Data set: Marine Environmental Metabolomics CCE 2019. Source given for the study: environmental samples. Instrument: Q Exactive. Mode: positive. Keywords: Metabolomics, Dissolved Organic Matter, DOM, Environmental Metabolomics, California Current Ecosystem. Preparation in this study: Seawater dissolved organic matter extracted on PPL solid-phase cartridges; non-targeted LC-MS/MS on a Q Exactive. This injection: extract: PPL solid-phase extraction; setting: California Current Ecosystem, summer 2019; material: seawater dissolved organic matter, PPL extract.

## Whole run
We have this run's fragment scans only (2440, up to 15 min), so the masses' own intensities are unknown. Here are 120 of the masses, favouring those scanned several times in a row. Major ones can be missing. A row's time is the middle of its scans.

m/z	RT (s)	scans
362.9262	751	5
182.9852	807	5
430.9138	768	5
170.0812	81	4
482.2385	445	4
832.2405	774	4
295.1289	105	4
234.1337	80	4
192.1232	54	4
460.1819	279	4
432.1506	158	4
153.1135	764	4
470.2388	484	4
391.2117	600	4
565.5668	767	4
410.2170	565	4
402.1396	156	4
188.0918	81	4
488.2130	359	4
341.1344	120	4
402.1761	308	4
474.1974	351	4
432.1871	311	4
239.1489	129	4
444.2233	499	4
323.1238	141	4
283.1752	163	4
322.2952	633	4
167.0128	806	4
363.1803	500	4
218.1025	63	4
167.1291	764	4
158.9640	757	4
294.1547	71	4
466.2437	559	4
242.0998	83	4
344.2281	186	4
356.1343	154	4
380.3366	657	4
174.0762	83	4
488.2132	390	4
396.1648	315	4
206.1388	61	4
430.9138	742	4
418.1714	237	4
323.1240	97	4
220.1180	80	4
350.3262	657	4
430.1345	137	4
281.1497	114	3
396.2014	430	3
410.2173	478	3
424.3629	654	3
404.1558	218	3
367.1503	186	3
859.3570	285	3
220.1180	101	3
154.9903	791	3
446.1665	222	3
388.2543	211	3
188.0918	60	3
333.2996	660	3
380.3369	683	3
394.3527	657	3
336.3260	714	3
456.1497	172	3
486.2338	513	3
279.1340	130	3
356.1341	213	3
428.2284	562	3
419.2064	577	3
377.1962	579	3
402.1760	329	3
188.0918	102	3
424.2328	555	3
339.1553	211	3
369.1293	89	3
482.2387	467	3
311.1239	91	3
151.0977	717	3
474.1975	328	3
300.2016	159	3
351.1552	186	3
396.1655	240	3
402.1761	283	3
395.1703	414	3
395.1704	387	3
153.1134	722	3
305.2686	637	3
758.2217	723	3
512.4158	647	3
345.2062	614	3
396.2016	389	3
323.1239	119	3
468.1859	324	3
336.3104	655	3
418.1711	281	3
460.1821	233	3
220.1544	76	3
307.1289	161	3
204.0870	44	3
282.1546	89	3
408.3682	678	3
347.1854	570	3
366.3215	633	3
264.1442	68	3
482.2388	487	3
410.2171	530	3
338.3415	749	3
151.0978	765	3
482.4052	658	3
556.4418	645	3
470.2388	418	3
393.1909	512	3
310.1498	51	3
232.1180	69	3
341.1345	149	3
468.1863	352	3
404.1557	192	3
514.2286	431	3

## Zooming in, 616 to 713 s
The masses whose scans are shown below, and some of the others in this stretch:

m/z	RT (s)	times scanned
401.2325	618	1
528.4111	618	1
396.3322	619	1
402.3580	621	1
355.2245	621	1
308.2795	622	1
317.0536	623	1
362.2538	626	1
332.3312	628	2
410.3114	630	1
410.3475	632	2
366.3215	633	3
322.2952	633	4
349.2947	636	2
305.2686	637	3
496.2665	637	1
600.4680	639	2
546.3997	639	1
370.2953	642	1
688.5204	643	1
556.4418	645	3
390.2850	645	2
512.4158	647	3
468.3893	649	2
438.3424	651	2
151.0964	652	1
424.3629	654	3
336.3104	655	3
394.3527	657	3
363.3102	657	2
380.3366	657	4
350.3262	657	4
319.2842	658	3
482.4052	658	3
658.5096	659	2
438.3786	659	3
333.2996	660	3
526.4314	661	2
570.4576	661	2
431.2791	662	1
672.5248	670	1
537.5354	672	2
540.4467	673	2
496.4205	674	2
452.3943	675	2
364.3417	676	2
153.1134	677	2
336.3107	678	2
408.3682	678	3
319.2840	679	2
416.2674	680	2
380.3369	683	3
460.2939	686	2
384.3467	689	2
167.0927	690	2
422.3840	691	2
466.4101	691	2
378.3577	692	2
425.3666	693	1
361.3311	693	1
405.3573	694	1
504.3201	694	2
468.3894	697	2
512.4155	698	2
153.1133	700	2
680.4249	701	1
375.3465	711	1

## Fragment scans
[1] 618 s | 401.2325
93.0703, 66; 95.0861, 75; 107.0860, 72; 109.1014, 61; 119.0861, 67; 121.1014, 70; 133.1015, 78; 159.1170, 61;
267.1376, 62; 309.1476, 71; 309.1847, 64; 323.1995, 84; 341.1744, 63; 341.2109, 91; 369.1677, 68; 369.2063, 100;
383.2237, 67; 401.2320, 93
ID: Composition C24H33O5+; not identified further. (p = 0.95).
Possible structures for C24H32O5 [M+H]+ (probability):
COC(=O)C1C=C2CC(=O)CCC2(C)C2CCC3(C)C(CCC34CCC(=O)O4)C12, p=0.25
not listed, p=0.75
Peak formulas, by exact mass:
93.0703 C7H9+
95.0861 C7H11+
107.0860 C8H11+
109.1014 C8H13+
119.0861 C9H11+
121.1014 C9H13+
133.1015 C10H13+
159.1170 C12H15+
369.2063 C23H29O4+ loss of CH4O
383.2237 C24H31O4+ loss of H2O
401.2320 C24H33O5+ (precursor)

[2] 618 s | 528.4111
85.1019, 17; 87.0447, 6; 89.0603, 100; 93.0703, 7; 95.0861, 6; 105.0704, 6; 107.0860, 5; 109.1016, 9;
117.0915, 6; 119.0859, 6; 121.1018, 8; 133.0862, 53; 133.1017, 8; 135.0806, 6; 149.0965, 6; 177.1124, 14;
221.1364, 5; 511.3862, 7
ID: C26H58NO9+; most likely C26H54O9 as [M+NH4]+. No structure assigned. (p = 0.95). Class: Organooxygen compounds.
Possible structures for C26H54O9 [M+NH4]+ (probability):
CCCCCCCCCCOCCOCCOCCOCCOCCOCCOCCOCCO, p=0.46
CC(C)CCCCCCCOCCOCCOCCOCCOCCOCCOCCOCCO, p=0.05
not listed, p=0.49
Peak formulas, by exact mass:
85.1019 C6H13+
87.0447 C4H7O2+
89.0603 C4H9O2+
93.0703 C7H9+
95.0861 C7H11+
105.0704 C8H9+
107.0860 C8H11+
109.1016 C8H13+
117.0915 C6H13O2+
119.0859 C9H11+
121.1018 C9H13+
133.0862 C6H13O3+
133.1017 C10H13+
135.0806 C9H11O+
149.0965 C10H13O+
177.1124 C8H17O4+
511.3862 C26H55O9+ loss of NH3

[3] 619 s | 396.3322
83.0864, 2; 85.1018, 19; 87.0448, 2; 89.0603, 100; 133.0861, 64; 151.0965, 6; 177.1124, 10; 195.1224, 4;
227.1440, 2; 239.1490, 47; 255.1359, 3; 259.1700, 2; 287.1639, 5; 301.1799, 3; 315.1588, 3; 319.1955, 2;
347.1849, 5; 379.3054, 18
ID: C20H46NO6+; most likely C20H42O6 as [M+NH4]+. No structure assigned. (p = 0.94). Class: Organooxygen compounds.
Possible structures for C20H42O6 [M+NH4]+ (probability):
2-[2-[2-[2-(2-decoxyethoxy)ethoxy]ethoxy]ethoxy]ethanol, CCCCCCCCCCOCCOCCOCCOCCOCCO, p=0.52
CCCCC(C)CCCCOCCOCCOCCOCCOCCO, p=0.06
CCCCCCC(C)CCOCCOCCOCCOCCOCCO, p=0.05
CC(C)CCCCCCCOCCOCCOCCOCCOCCO, p=0.04
CCCCCC(C)CCCOCCOCCOCCOCCOCCO, p=0.04
not listed, p=0.29
Peak formulas, by exact mass:
85.1018 C6H13+
89.0603 C4H9O2+
133.0861 C6H13O3+
151.0965 C6H15O4+
177.1124 C8H17O4+
239.1490 C10H23O6+ loss of C10H23N
379.3054 C20H43O6+ loss of NH3

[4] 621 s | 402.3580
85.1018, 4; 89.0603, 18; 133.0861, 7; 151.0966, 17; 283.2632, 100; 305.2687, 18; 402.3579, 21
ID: Tentative composition C23H48NO4+. (p = 0.74).
Peak formulas, by exact mass:
151.0966 C6H15O4+
283.2632 C18H35O2+ loss of C5H13NO2
305.2687 C17H37O4+ loss of C6H11N
402.3579 C23H48NO4+ (precursor)

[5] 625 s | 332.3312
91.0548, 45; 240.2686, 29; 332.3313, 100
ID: Benzyl-dimethyl-tetradecylammonium, CCCCCCCCCCCCCC[N+](C)(C)Cc1ccccc1 or a close isomer (C23H42N, [M]+). (p = 0.96). Class: Benzene and substituted derivatives.
Peak formulas, by exact mass:
91.0548 C7H7+
240.2686 C16H34N+ loss of C7H8
332.3313 C23H42N+ (precursor)

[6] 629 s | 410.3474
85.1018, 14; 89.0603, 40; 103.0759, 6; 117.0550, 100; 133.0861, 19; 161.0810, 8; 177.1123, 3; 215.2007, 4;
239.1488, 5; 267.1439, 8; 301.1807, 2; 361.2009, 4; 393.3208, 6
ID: C21H48NO6+; most likely C21H44O6 as [M+NH4]+. No structure assigned. (p = 0.97). Class: Organooxygen compounds.
Peak formulas, by exact mass:
85.1018 C6H13+
103.0759 C5H11O2+
117.0550 C5H9O3+
161.0810 C7H13O4+
215.2007 C13H27O2+

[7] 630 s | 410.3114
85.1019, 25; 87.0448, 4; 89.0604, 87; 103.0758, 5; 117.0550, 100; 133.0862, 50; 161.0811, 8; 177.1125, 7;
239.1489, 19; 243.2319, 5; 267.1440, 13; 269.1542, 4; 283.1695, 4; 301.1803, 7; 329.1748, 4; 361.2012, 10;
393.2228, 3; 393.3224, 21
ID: C20H44NO7+; most likely C20H40O7 as [M+NH4]+. No structure assigned. (p = 0.97).
Peak formulas, by exact mass:
85.1019 C6H13+
89.0604 C4H9O2+
103.0758 C5H11O2+
117.0550 C5H9O3+
133.0862 C6H13O3+
161.0811 C7H13O4+
177.1125 C8H17O4+
239.1489 C10H23O6+ loss of C10H21NO
243.2319 C15H31O2+ loss of C5H13NO5
267.1440 C11H23O7+ loss of C9H21N

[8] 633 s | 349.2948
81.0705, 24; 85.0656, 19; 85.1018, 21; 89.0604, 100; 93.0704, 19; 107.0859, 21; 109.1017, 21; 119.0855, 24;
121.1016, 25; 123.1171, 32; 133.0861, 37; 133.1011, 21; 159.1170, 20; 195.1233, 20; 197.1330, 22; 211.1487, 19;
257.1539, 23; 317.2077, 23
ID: C19H41O5+; most likely C19H40O5 as [M+H]+. No structure assigned. (p = 0.93). Class: Organooxygen compounds.
Possible structures for C19H40O5 [M+H]+ (probability):
2-[2-[2-(2-undecoxyethoxy)ethoxy]ethoxy]ethanol, CCCCCCCCCCCOCCOCCOCCOCCO, p=0.27
not listed, p=0.73
Peak formulas, by exact mass:
81.0705 C6H9+
85.0656 C5H9O+
85.1018 C6H13+
93.0704 C7H9+
107.0859 C8H11+
109.1017 C8H13+
119.0855 C9H11+
121.1016 C9H13+
123.1171 C9H15+
133.1011 C10H13+
159.1170 C12H15+
195.1233 C8H19O5+ loss of C11H22

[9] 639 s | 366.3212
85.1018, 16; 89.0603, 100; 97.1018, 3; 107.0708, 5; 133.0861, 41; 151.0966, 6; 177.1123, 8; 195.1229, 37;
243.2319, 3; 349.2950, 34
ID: Appears at about the same time as scan 8, and the two masses fit one molecule, C19H40O5, as [M+H]+ there and [M+NH4]+ here. The ion is then C19H44NO5+.
Possible structures for C19H40O5 [M+NH4]+ (probability):
2-[2-[2-(2-undecoxyethoxy)ethoxy]ethoxy]ethanol, CCCCCCCCCCCOCCOCCOCCOCCO, p=0.49
not listed, p=0.51
Peak formulas, by exact mass:
85.1018 C6H13+
107.0708 C4H11O3+
151.0966 C6H15O4+
195.1229 C8H19O5+ loss of C11H25N
349.2950 C19H41O5+ loss of NH3

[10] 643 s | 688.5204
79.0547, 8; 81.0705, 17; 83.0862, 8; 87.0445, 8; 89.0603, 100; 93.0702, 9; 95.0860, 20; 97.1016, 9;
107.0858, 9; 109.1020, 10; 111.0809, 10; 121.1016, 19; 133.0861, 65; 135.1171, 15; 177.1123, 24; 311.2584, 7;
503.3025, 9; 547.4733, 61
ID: C34H74NO12+; most likely C34H70O12 as [M+NH4]+. No structure assigned. (p = 0.93). Class: Organooxygen compounds.
Possible structures for C34H70O12 [M+NH4]+ (probability):
CCCCCCCCCCCCOCCOCCOCCOCCOCCOCCOCCOCCOCCOCCOCCO, p=0.50
not listed, p=0.50
Peak formulas, by exact mass:
79.0547 C6H7+
81.0705 C6H9+
83.0862 C6H11+
87.0445 C4H7O2+
89.0603 C4H9O2+
93.0702 C7H9+
95.0860 C7H11+
97.1016 C7H13+
107.0858 C8H11+
109.1020 C8H13+
111.0809 C7H11O+
121.1016 C9H13+
133.0861 C6H13O3+
135.1171 C10H15+
177.1123 C8H17O4+
311.2584 C19H35O3+

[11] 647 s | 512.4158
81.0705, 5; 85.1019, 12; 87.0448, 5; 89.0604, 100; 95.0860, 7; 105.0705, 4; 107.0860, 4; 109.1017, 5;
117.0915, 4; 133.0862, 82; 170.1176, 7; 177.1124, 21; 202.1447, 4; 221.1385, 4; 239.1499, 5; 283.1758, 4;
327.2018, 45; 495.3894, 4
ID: C26H58NO8+; most likely C26H54O8 as [M+NH4]+. No structure assigned. (p = 0.92). Class: Organooxygen compounds.
Peak formulas, by exact mass:
81.0705 C6H9+
85.1019 C6H13+
87.0448 C4H7O2+
89.0604 C4H9O2+
95.0860 C7H11+
107.0860 C8H11+
109.1017 C8H13+
117.0915 C6H13O2+
133.0862 C6H13O3+
170.1176 C9H16NO2+
177.1124 C8H17O4+
221.1385 C10H21O5+
239.1499 C10H23O6+
327.2018 C14H31O8+ loss of C12H27N
495.3894 C26H55O8+ loss of NH3

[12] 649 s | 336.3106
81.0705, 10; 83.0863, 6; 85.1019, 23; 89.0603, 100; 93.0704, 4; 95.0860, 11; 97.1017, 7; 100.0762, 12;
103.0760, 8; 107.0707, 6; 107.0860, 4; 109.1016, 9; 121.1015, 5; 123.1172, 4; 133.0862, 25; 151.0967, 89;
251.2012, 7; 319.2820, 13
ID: Likely Triethylene Glycol Monododecyl Ether, CCCCCCCCCCCCOCCOCCOCCO or a close isomer (C18H38O4, [M+NH4]+). (p = 0.77).
Peak formulas, by exact mass:
81.0705 C6H9+
83.0863 C6H11+
85.1019 C6H13+
95.0860 C7H11+
97.1017 C7H13+
103.0760 C5H11O2+
107.0707 C4H11O3+
109.1016 C8H13+
121.1015 C9H13+
123.1172 C9H15+
151.0967 C6H15O4+ loss of C12H27N

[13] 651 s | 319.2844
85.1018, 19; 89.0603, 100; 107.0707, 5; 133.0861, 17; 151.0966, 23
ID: Elutes with scan 12, and together they fit one molecule, C18H38O4, as [M+NH4]+ there and [M+H]+ here. Level 3: C18H38O4 | [M+H]+ | Triethylene Glycol Monododecyl Ether or isomer | CCCCCCCCCCCCOCCOCCOCCO Chain isomers are possible.
Peak formulas, by exact mass:
85.1018 C6H13+
107.0707 C4H11O3+
151.0966 C6H15O4+ loss of C12H24

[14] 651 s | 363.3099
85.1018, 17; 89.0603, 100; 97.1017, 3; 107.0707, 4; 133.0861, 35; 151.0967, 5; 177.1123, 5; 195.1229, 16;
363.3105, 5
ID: Composition C20H43O5+; not identified further. (p = 1.00).
Peak formulas, by exact mass:
85.1018 C6H13+
107.0707 C4H11O3+
151.0967 C6H15O4+
195.1229 C8H19O5+ loss of C12H24
363.3105 C20H43O5+ (precursor)

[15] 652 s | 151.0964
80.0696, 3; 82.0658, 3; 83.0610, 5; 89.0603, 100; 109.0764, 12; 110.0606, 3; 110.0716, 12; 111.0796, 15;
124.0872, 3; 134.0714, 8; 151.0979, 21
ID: Composition C6H15O4+; not identified further. (p = 1.00). Class: Organooxygen compounds. May be an in-source fragment.
Peak formulas, by exact mass:
89.0603 C4H9O2+ loss of C2H6O2
151.0979 C6H15O4+ (precursor)

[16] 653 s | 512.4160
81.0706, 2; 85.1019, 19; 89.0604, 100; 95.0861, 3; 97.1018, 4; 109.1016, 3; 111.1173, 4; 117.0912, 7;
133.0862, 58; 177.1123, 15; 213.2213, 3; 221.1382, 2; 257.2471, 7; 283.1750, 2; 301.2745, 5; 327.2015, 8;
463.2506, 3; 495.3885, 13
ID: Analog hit: Polidocanol | CCCCCCCCCCCCOCCOCCOCCOCCOCCOCCOCCOCCOCCO | [M+NH4]+ | delta -88.0524 | -C4H8O2. Ion C26H58NO8+, neutral C26H54O8. Treat the relationship as a lead only.
Peak formulas, by exact mass:
85.1019 C6H13+
89.0604 C4H9O2+
97.1018 C7H13+
111.1173 C8H15+
117.0912 C6H13O2+
133.0862 C6H13O3+
177.1123 C8H17O4+
213.2213 C14H29O+
327.2015 C14H31O8+ loss of C12H27N

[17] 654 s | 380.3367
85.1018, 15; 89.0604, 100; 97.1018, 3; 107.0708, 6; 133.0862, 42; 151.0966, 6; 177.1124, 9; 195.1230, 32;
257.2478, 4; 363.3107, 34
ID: Likely 3,6,9,12-Tetraoxatetracosan-1-ol, CCCCCCCCCCCCOCCOCCOCCOCCO or a close isomer (C20H42O5, [M+NH4]+). (p = 0.83). Class: Organooxygen compounds.
Peak formulas, by exact mass:
85.1018 C6H13+
107.0708 C4H11O3+
151.0966 C6H15O4+
195.1230 C8H19O5+ loss of C12H27N
363.3107 C20H43O5+ loss of NH3

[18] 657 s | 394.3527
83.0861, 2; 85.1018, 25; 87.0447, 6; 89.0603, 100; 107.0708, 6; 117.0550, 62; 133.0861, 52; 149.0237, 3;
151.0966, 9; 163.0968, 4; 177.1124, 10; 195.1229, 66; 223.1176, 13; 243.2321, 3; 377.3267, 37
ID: C21H48NO5+; most likely C21H44O5 as [M+NH4]+. No structure assigned. (p = 0.97). Class: Organooxygen compounds.
Possible structures for C21H44O5 [M+NH4]+ (probability):
2-[2-[2-(2-tridecoxyethoxy)ethoxy]ethoxy]ethanol, CCCCCCCCCCCCCOCCOCCOCCOCCO, p=0.39
2-[2-[2-[2-(11-methyldodecoxy)ethoxy]ethoxy]ethoxy]ethanol, CC(C)CCCCCCCCCCOCCOCCOCCOCCO, p=0.11
CCCCCCCCCC(C)CCOCCOCCOCCOCCO (in silico), p=0.03
not listed, p=0.47
Peak formulas, by exact mass:
85.1018 C6H13+
87.0447 C4H7O2+
107.0708 C4H11O3+
117.0550 C5H9O3+
151.0966 C6H15O4+
195.1229 C8H19O5+ loss of C13H29N
377.3267 C21H45O5+ loss of NH3

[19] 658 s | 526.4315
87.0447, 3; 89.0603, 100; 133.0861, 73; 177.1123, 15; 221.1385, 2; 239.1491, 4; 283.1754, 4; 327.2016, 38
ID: C27H60NO8+; most likely C27H56O8 as [M+NH4]+. No structure assigned. (p = 0.99). Class: Organooxygen compounds.
Possible structures for C27H56O8 [M+NH4]+ (probability):
CCCCCCCCCCCCCOCCOCCOCCOCCOCCOCCOCCO, p=0.19
CCCCCCCCCCCC(C)OCCOCCOCCOCCOCCOCCOCCO (in silico), p=0.10
not listed, p=0.71
Peak formulas, by exact mass:
327.2016 C14H31O8+ loss of C13H29N

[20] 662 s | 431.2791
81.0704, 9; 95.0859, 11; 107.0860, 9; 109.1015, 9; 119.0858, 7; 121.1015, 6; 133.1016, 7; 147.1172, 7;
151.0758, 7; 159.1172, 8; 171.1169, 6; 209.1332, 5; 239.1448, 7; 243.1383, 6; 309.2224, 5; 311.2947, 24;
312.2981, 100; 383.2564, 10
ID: Tentative composition C26H39O5+. Some main peaks are unassigned, so the spectrum may be mixed.

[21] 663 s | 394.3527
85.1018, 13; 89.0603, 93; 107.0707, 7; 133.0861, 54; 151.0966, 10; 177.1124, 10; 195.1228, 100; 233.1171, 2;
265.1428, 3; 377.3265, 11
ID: C21H48NO5+; most likely C21H44O5 as [M+NH4]+. No structure assigned. (p = 0.97). Class: Organooxygen compounds.
Possible structures for C21H44O5 [M+NH4]+ (probability):
2-[2-[2-(2-tridecoxyethoxy)ethoxy]ethoxy]ethanol, CCCCCCCCCCCCCOCCOCCOCCOCCO, p=0.13
2-[2-[2-(2-tridecan-7-yloxyethoxy)ethoxy]ethoxy]ethanol, CCCCCCC(CCCCCC)OCCOCCOCCOCCO, p=0.06
CCCCCCCCCCCC(C)OCCOCCOCCOCCO (in silico), p=0.04
not listed, p=0.77
Peak formulas, by exact mass:
85.1018 C6H13+
107.0707 C4H11O3+
151.0966 C6H15O4+
195.1228 C8H19O5+ loss of C13H29N
377.3265 C21H45O5+ loss of NH3

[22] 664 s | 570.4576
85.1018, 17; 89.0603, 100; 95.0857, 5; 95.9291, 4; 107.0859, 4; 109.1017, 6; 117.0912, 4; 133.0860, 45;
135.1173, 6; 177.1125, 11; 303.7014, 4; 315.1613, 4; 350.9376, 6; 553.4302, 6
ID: C29H64NO9+; most likely C29H60O9 as [M+NH4]+. No structure assigned. (p = 0.95). Class: Organooxygen compounds.
Peak formulas, by exact mass:
85.1018 C6H13+
89.0603 C4H9O2+
95.0857 C7H11+
107.0859 C8H11+
109.1017 C8H13+
117.0912 C6H13O2+
133.0860 C6H13O3+
135.1173 C10H15+
177.1125 C8H17O4+

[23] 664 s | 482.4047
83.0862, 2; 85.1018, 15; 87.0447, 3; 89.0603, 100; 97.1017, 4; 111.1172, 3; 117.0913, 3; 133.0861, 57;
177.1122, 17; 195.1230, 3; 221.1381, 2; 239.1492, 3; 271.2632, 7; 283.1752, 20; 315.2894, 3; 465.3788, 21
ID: C25H56NO7+; most likely C25H52O7 as [M+NH4]+. No structure assigned. (p = 0.99). Class: Organooxygen compounds.
Peak formulas, by exact mass:
85.1018 C6H13+
283.1752 C12H27O7+ loss of C13H29N
465.3788 C25H53O7+ loss of NH3

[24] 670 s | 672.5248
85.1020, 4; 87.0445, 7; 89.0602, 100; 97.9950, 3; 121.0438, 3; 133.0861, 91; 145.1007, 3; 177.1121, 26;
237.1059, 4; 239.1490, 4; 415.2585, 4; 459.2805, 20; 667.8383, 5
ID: C34H74NO11+; most likely C34H70O11 as [M+NH4]+. No structure assigned. (p = 0.92). Class: Organooxygen compounds.
Possible structures for C34H70O11 [M+NH4]+ (probability):
CCCCCCCCCCCCCCOCCOCCOCCOCCOCCOCCOCCOCCOCCOCCO, p=0.28
CCCCCCCCCCCCC(C)OCCOCCOCCOCCOCCOCCOCCOCCOCCOCCO (in silico), p=0.05
not listed, p=0.67
Peak formulas, by exact mass:
85.1020 C6H13+
87.0445 C4H7O2+
89.0602 C4H9O2+
133.0861 C6H13O3+
177.1121 C8H17O4+
459.2805 C20H43O11+

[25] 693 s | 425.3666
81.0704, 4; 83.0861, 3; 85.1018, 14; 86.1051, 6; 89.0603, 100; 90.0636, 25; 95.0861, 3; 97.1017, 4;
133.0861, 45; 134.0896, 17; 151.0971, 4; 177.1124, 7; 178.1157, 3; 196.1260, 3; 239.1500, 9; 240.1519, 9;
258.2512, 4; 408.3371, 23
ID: Likely Laureth-5, CCCCCCCCCCCCOCCOCCOCCOCCOCCO or a close isomer (C22H46O6, [M+NH4]+). (p = 0.73) Class: Organooxygen compounds. What was isolated is the M+1 isotope of that ion.

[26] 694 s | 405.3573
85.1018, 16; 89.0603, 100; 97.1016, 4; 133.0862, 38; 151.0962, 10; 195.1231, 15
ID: Composition C23H49O5+; not identified further. (p = 1.00). Class: Organooxygen compounds.
Peak formulas, by exact mass:
85.1018 C6H13+
97.1016 C7H13+
151.0962 C6H15O4+
195.1231 C8H19O5+

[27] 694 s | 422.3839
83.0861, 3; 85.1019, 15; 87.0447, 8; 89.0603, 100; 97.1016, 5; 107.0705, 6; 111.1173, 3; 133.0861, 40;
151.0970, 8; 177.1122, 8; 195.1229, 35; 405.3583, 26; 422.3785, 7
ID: Tentatively 2-[2-[2-(2-pentadecoxyethoxy)ethoxy]ethoxy]ethanol, CCCCCCCCCCCCCCCOCCOCCOCCOCCO or a related isomer (C23H48O5, [M+NH4]+). (p = 0.52). Class: Organooxygen compounds.
Peak formulas, by exact mass:
85.1019 C6H13+
87.0447 C4H7O2+
97.1016 C7H13+
107.0705 C4H11O3+
151.0970 C6H15O4+
195.1229 C8H19O5+
405.3583 C23H49O5+ loss of NH3

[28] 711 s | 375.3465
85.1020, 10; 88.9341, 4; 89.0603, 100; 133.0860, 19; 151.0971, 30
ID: Likely 2-[2-(2-hexadecoxyethoxy)ethoxy]ethanol, CCCCCCCCCCCCCCCCOCCOCCOCCO or a close isomer (C22H46O4, [M+H]+). (p = 0.71). Class: Organooxygen compounds.
Peak formulas, by exact mass:
85.1020 C6H13+
151.0971 C6H15O4+

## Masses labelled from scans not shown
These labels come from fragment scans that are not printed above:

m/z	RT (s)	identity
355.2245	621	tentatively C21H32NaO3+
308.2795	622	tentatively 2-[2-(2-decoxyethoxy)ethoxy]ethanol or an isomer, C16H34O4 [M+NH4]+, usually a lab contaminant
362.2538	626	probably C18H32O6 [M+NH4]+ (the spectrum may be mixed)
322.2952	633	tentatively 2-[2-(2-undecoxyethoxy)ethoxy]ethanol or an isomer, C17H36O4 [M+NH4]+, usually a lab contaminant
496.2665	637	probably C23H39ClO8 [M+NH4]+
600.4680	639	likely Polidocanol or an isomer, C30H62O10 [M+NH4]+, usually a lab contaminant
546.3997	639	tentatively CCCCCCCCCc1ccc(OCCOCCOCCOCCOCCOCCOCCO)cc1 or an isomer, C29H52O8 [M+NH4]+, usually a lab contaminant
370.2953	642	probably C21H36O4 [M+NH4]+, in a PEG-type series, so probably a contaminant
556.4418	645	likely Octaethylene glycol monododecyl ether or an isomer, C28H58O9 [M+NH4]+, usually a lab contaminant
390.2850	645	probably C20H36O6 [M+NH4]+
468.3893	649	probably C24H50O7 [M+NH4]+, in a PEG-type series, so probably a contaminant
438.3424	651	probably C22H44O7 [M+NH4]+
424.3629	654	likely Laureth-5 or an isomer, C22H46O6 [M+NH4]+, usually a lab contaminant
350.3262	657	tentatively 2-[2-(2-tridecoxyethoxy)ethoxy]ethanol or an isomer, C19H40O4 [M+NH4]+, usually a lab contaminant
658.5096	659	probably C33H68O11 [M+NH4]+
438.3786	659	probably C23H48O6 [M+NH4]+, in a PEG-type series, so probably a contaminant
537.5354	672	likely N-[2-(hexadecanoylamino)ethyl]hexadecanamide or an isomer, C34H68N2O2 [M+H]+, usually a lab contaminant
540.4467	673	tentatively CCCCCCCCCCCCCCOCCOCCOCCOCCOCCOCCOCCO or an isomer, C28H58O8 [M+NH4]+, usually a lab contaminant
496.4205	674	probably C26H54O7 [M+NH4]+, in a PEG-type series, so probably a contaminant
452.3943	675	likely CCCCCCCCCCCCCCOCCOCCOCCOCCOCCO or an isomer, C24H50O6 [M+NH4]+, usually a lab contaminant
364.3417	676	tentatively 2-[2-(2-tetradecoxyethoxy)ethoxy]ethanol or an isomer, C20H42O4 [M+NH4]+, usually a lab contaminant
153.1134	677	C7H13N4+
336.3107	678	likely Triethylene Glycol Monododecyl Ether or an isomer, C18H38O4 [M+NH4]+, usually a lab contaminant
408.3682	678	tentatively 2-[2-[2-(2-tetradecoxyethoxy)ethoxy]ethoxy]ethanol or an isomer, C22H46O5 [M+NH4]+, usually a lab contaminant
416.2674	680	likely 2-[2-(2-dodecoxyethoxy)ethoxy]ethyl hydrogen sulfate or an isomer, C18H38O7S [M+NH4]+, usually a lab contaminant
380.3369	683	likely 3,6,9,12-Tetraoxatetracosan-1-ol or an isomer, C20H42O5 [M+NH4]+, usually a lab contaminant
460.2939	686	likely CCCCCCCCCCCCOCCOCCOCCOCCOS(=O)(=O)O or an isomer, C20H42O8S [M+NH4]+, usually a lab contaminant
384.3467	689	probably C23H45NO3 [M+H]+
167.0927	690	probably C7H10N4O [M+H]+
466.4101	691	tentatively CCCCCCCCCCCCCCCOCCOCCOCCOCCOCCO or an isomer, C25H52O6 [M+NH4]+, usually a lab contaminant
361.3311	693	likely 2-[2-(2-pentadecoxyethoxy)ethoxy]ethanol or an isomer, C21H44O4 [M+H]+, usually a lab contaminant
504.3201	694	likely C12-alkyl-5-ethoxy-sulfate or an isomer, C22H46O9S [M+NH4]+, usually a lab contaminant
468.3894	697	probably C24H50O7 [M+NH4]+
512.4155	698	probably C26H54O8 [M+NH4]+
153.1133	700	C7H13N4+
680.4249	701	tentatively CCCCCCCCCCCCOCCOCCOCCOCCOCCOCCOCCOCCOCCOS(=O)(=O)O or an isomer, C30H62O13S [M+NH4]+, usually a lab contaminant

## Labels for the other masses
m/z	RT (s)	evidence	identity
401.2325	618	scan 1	C24H33O5+
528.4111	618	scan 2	probably C26H54O9 [M+NH4]+
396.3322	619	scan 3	probably C20H42O6 [M+NH4]+
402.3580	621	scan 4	tentatively C23H48NO4+
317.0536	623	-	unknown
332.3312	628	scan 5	Benzyl-dimethyl-tetradecylammonium or an isomer, C23H42N [M]+, usually a lab contaminant
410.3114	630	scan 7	probably C20H40O7 [M+NH4]+
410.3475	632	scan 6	probably C21H44O6 [M+NH4]+, in a PEG-type series, so probably a contaminant
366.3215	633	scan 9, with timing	probably [M+NH4]+ of the molecule that gives 349.2947 (C19H40O5)
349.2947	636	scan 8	probably C19H40O5 [M+H]+
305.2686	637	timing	probably [M+H]+ of the molecule that gives 322.2952 (tentatively 2-[2-(2-undecoxyethoxy)ethoxy]ethanol or an isomer), usually a lab contaminant
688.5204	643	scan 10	probably C34H70O12 [M+NH4]+, in a PEG-type series, so probably a contaminant
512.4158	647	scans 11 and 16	probably C26H54O8 [M+NH4]+, in a PEG-type series, so probably a contaminant
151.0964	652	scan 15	C6H15O4+
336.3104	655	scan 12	likely Triethylene Glycol Monododecyl Ether or an isomer, C18H38O4 [M+NH4]+, usually a lab contaminant
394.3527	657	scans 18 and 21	probably C21H44O5 [M+NH4]+, in a PEG-type series, so probably a contaminant
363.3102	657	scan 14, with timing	probably [M+H]+ of the molecule that gives 380.3366 (likely 3,6,9,12-Tetraoxatetracosan-1-ol or an isomer), usually a lab contaminant
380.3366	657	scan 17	likely 3,6,9,12-Tetraoxatetracosan-1-ol or an isomer, C20H42O5 [M+NH4]+, usually a lab contaminant
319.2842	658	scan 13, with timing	probably [M+H]+ of the molecule that gives 336.3104 (likely Triethylene Glycol Monododecyl Ether or an isomer), usually a lab contaminant
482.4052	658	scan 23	probably C25H52O7 [M+NH4]+, in a PEG-type series, so probably a contaminant
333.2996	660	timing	probably [M+H]+ of the molecule that gives 350.3262 (tentatively 2-[2-(2-tridecoxyethoxy)ethoxy]ethanol or an isomer), usually a lab contaminant
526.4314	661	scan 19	probably C27H56O8 [M+NH4]+, in a PEG-type series, so probably a contaminant
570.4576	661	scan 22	probably C29H60O9 [M+NH4]+, in a PEG-type series, so probably a contaminant
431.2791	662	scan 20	tentatively C26H39O5+ (the spectrum may be mixed)
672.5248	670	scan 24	probably C34H70O11 [M+NH4]+, in a PEG-type series, so probably a contaminant
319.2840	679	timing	probably [M+H]+ of the molecule that gives 336.3107 (likely Triethylene Glycol Monododecyl Ether or an isomer), usually a lab contaminant
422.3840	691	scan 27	tentatively 2-[2-[2-(2-pentadecoxyethoxy)ethoxy]ethoxy]ethanol or an isomer, C23H48O5 [M+NH4]+, usually a lab contaminant
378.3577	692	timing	probably [M+NH4]+ of the molecule that gives 361.3311 (likely 2-[2-(2-pentadecoxyethoxy)ethoxy]ethanol or an isomer), usually a lab contaminant
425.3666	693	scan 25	perhaps an isotope peak of C22H50NO6+
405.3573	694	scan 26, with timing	probably [M+H]+ of the molecule that gives 422.3840 (C23H48O5), usually a lab contaminant
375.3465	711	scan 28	likely 2-[2-(2-hexadecoxyethoxy)ethoxy]ethanol or an isomer, C22H46O4 [M+H]+, usually a lab contaminant

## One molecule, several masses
- At 633 s, 2 masses probably come from one molecule, tentatively 2-[2-(2-undecoxyethoxy)ethoxy]ethanol or an isomer (C17H36O4), usually a lab contaminant: 322.2952 [M+NH4]+ and 305.2686 [M+H]+.
- At 636 s, 2 masses probably come from one molecule, C19H40O5: 349.2947 [M+H]+ and 366.3215 [M+NH4]+.
- At 655 s, 2 masses probably come from one molecule, likely Triethylene Glycol Monododecyl Ether or an isomer (C18H38O4), usually a lab contaminant: 336.3104 [M+NH4]+ and 319.2842 [M+H]+.
- At 657 s, 2 masses probably come from one molecule, likely 3,6,9,12-Tetraoxatetracosan-1-ol or an isomer (C20H42O5), usually a lab contaminant: 380.3366 [M+NH4]+ and 363.3102 [M+H]+.
- At 657 s, 2 masses probably come from one molecule, tentatively 2-[2-(2-tridecoxyethoxy)ethoxy]ethanol or an isomer (C19H40O4), usually a lab contaminant: 350.3262 [M+NH4]+ and 333.2996 [M+H]+.
- At 678 s, 2 masses probably come from one molecule, likely Triethylene Glycol Monododecyl Ether or an isomer (C18H38O4), usually a lab contaminant: 336.3107 [M+NH4]+ and 319.2840 [M+H]+.
- At 691 s, 2 masses probably come from one molecule, tentatively 2-[2-[2-(2-pentadecoxyethoxy)ethoxy]ethoxy]ethanol or an isomer (C23H48O5), usually a lab contaminant: 422.3840 [M+NH4]+ and 405.3573 [M+H]+.
- At 693 s, 2 masses probably come from one molecule, likely 2-[2-(2-pentadecoxyethoxy)ethoxy]ethanol or an isomer (C21H44O4), usually a lab contaminant: 361.3311 [M+H]+ and 378.3577 [M+NH4]+.